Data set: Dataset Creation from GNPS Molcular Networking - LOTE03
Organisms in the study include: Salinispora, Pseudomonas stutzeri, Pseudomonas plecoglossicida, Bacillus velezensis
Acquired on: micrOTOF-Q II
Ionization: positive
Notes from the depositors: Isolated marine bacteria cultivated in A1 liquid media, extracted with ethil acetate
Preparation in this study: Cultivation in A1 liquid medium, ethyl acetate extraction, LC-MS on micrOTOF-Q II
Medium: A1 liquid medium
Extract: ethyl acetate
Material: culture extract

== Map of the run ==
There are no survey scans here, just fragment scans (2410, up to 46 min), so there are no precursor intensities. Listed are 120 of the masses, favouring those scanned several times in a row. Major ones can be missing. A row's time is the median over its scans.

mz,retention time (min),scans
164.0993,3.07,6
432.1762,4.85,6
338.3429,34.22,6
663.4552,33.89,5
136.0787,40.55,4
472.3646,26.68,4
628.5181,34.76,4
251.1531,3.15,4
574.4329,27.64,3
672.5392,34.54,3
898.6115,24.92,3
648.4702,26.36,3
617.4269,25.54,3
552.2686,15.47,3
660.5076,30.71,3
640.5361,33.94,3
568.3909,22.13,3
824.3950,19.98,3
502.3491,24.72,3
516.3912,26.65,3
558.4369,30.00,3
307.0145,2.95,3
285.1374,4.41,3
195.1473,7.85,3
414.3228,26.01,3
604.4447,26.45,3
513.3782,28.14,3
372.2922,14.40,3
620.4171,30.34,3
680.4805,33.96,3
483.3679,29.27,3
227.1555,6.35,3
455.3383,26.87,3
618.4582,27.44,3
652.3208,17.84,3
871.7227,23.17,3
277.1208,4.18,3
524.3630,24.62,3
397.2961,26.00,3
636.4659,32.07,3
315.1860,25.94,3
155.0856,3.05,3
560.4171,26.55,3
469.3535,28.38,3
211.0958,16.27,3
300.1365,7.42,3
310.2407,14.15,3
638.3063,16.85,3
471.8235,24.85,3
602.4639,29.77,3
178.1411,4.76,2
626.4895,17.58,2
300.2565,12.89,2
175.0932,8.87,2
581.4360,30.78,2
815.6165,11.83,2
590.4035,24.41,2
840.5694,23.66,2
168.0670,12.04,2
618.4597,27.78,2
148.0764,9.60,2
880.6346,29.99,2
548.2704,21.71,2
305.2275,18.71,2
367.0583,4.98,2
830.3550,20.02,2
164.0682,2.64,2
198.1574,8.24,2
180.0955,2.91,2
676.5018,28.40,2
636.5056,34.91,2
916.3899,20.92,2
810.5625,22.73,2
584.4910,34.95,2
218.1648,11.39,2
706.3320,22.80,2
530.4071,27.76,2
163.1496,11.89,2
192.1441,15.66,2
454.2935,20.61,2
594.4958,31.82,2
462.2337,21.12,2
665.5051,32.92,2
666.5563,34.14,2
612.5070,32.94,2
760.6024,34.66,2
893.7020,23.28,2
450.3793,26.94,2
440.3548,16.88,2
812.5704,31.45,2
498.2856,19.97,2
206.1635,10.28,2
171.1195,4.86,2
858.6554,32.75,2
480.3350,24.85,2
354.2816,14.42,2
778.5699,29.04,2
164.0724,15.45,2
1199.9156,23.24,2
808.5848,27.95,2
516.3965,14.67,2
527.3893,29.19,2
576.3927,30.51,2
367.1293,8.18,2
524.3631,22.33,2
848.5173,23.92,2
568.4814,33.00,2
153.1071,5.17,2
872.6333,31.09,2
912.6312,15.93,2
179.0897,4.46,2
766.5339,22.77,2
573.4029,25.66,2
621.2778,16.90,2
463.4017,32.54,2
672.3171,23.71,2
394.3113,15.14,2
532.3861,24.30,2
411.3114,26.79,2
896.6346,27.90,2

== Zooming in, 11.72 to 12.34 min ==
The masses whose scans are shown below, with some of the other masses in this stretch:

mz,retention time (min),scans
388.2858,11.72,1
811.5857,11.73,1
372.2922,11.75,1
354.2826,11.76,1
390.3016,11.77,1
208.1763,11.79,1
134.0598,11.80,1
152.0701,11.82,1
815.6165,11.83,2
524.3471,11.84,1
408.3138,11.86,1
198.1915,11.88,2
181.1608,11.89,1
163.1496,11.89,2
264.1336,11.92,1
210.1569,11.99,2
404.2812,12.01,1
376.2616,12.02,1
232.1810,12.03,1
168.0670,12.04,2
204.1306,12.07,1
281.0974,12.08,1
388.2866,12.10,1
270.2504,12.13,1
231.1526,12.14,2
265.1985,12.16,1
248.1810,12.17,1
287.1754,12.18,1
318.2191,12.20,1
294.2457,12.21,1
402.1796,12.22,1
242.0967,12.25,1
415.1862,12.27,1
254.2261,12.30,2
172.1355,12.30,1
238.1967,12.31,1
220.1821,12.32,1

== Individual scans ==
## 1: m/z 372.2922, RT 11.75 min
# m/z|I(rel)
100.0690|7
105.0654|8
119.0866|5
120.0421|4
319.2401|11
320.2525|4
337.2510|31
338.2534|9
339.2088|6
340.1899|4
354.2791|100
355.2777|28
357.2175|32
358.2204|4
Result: Ion formula C24H38NO2+; adduct and structure open. (p = 0.97).
Ranked candidates: CC(CCC(N)=O)C1CCC2C3C(O)CC4CC(O)CCC4(C)C3CC(O)C12C as [M+H-2H2O]+: 12%; CC(CCC(N)=O)C1CCC2=C3CCC4CC(O)CCC4(C)C3CC(O)C21C as [M+H-H2O]+: 12%; CC(CCC(N)=O)C1CCC2C3C(=O)CC4CC(O)CCC4(C)C3CCC12C as [M+H-H2O]+: 7%; none of these: 69%

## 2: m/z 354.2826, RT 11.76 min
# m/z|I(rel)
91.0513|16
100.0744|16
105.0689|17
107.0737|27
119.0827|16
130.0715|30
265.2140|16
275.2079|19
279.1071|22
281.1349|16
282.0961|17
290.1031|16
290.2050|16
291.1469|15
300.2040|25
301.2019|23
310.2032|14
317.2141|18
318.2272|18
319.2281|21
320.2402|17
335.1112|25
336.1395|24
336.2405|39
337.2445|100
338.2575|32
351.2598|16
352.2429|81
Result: Tentative composition C24H36NO+. Another ion of the same compound would help confirm this.

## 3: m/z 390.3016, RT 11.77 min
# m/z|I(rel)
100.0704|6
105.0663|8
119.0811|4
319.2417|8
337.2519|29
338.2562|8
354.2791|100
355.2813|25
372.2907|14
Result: Ion formula C24H40NO3+; adduct and structure open. (p = 0.99). Class: Steroids and steroid derivatives.
Ranked candidates: CC(CCC(N)=O)C1CCC2C3C(O)CC4CC(O)CCC4(C)C3CC(O)C12C as [M+H-H2O]+: 23%; CC(CCC(N)=O)C1CCC2C3C(=O)CC4CC(O)CCC4(C)C3CCC12C as [M+H]+: 13%; CC(CCC(N)=O)C1CCC2C3C=CC4CC(O)CCC4(C)C3CC(O)C12C as [M+H]+ (in silico): 4%; none of these: 60%

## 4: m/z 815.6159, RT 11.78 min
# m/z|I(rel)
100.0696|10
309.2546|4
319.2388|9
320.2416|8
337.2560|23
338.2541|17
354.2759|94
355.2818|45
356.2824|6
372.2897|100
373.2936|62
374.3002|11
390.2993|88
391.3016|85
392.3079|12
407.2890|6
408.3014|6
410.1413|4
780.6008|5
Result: Ion formula C48H83N2O8+; adduct and structure open. (p = 0.92)

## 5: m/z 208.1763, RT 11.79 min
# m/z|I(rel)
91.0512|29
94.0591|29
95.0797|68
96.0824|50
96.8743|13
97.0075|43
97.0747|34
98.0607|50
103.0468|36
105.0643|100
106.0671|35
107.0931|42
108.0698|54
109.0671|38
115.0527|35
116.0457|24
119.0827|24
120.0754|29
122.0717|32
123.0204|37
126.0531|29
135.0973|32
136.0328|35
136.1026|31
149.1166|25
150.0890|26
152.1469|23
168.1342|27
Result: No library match. No confident formula. Small ions: 149.1166 C7H17O3+, 105.0643 C3H9N2O2+.

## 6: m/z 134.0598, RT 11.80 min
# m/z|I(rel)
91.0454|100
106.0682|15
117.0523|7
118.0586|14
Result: Tentative composition C8H8NO+. Another ion of the same compound would help confirm this. Some main peaks are unassigned, so the spectrum may be mixed.

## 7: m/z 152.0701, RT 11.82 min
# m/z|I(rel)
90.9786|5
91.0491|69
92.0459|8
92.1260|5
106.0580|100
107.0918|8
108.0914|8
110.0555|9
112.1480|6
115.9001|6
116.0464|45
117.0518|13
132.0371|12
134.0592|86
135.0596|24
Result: Tentative composition C8H10NO2+. This scan alone may not settle the call. Some main peaks are unassigned, so the spectrum may be mixed.

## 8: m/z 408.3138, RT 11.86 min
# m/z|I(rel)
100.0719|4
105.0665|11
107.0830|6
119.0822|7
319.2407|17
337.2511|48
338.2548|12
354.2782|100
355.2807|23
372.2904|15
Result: C24H42NO4+; most likely C24H41NO4 as [M+H]+. No structure assigned. (p = 0.99).
Ranked candidates for C24H41NO4 [M+H]+: CC(CCC(N)=O)C1CCC2C3C(O)CC4CC(O)CCC4(C)C3CC(O)C12C: 10%; CC(CCC(N)=O)C1CCC2C3C(O)C(O)C4CC(O)CCC4(C)C3CCC12C (in silico): 3%; none of these: 87%

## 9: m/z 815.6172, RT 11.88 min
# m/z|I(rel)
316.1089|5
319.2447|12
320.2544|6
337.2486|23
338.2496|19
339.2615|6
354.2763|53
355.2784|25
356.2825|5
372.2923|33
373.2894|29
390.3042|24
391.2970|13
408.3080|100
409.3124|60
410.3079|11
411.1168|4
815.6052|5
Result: Appears at about the same time as scan 8, and the two masses fit one molecule, C24H41NO4, as [M+H]+ there and [2M+H]+ here. That would make the ion C48H83N2O8+.

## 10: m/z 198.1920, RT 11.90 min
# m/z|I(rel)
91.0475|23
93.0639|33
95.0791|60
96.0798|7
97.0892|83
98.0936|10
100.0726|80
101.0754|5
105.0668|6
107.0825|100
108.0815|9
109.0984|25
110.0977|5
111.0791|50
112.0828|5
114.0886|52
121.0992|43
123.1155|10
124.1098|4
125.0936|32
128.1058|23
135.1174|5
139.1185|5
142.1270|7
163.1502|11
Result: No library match. No confident formula.

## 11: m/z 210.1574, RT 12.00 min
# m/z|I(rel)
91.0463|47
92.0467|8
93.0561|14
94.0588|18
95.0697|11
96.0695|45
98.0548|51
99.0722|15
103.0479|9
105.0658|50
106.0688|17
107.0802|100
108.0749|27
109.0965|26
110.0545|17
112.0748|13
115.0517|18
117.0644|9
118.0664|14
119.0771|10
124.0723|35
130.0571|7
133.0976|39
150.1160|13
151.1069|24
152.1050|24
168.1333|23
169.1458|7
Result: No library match. No confident formula.

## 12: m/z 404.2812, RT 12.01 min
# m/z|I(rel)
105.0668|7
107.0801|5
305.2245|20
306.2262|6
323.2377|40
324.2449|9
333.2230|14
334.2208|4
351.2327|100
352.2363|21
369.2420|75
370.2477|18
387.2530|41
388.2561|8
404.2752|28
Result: Ion formula C24H38NO4+; adduct and structure open. (p = 1.00).
Ranked candidates for C24H34O4 [M+NH4]+: 3,12-Dioxo-5beta-chol-14-en-24-oic Acid, CC(CCC(=O)O)C1CC=C2C3CCC4CC(=O)CCC4(C)C3CC(=O)C21C: 27%; none of these: 73%

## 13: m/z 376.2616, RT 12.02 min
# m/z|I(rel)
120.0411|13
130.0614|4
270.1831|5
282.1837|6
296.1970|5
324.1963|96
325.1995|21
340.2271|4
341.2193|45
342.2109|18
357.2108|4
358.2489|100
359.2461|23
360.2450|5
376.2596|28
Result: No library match. Candidate ion formulas, none certain: C21H34N3O3+ 0.58. The first would be C21H33N3O3 as [M+H]+. Losses from the precursor: H2O to 358.2489.

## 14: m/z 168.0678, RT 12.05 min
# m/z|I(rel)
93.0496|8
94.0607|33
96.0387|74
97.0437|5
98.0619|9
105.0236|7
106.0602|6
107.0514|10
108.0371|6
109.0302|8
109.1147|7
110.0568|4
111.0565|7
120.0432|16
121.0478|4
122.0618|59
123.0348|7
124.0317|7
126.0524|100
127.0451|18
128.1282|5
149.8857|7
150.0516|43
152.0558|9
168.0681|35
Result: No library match. No confident formula. Losses from the precursor: CH2O2 to 122.0618. Small ions: 98.0619 C5H8NO+.

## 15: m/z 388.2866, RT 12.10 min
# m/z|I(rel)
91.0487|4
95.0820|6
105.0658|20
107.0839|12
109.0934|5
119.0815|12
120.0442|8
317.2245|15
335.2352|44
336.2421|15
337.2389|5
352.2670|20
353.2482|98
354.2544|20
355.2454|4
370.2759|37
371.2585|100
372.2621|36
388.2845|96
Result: Ion formula C24H38NO3+; adduct and structure open. (p = 0.96)

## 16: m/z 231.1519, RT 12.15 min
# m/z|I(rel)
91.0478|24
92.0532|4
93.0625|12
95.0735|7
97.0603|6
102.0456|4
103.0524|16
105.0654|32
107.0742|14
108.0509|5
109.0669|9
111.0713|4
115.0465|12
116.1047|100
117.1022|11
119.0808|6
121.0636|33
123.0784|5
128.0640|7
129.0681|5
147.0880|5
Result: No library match. No confident formula. Small ions: 117.1022 C5H13N2O+, 109.0669 C7H9O+.

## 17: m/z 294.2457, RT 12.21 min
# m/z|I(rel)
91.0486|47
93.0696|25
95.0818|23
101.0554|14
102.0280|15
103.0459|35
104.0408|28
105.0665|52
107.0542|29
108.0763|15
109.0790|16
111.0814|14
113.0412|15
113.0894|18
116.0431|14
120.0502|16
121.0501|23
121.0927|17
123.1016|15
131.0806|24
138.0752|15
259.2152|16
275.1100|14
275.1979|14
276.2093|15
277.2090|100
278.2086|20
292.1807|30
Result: Tentative composition C18H32NO2+. This scan alone may not settle the call. Some main peaks are unassigned, so the spectrum may be mixed.

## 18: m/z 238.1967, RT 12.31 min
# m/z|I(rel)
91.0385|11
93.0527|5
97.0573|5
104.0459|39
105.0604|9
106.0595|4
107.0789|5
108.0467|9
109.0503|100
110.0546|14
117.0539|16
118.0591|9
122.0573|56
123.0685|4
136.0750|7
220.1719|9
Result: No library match. No confident formula.

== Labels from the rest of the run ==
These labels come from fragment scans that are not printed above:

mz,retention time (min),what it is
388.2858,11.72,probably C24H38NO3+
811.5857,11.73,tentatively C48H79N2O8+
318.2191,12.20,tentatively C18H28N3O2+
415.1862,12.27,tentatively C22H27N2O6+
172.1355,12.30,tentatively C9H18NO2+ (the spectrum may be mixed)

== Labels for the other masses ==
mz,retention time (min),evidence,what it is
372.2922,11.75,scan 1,C24H38NO2+
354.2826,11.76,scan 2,tentatively C24H36NO+
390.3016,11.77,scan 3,C24H40NO3+
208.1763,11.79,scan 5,unassigned
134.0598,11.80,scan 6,tentatively C8H8NO+ (the spectrum may be mixed)
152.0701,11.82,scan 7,tentatively C8H10NO2+ (the spectrum may be mixed)
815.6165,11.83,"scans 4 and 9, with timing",probably [2M+H]+ of the molecule that gives 408.3138 (C24H41NO4)
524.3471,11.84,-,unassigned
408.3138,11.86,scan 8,probably C24H41NO4 [M+H]+
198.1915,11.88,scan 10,unassigned
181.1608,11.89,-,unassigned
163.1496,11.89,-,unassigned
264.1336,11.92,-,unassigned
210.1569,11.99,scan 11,unassigned
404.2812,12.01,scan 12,C24H38NO4+
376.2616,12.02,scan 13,unassigned
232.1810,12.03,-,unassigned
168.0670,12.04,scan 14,unassigned
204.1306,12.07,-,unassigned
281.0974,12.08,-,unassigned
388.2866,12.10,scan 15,C24H38NO3+
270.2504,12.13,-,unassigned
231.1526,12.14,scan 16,unassigned
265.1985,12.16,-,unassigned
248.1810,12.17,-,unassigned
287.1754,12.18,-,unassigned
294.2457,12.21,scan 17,tentatively C18H32NO2+ (the spectrum may be mixed)
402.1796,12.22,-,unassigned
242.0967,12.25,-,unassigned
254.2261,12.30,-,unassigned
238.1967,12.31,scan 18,unassigned
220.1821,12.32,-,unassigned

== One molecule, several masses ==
- At 11.86 min, 2 masses probably come from one molecule, C24H41NO4: 408.3138 [M+H]+ and 815.6165 [2M+H]+.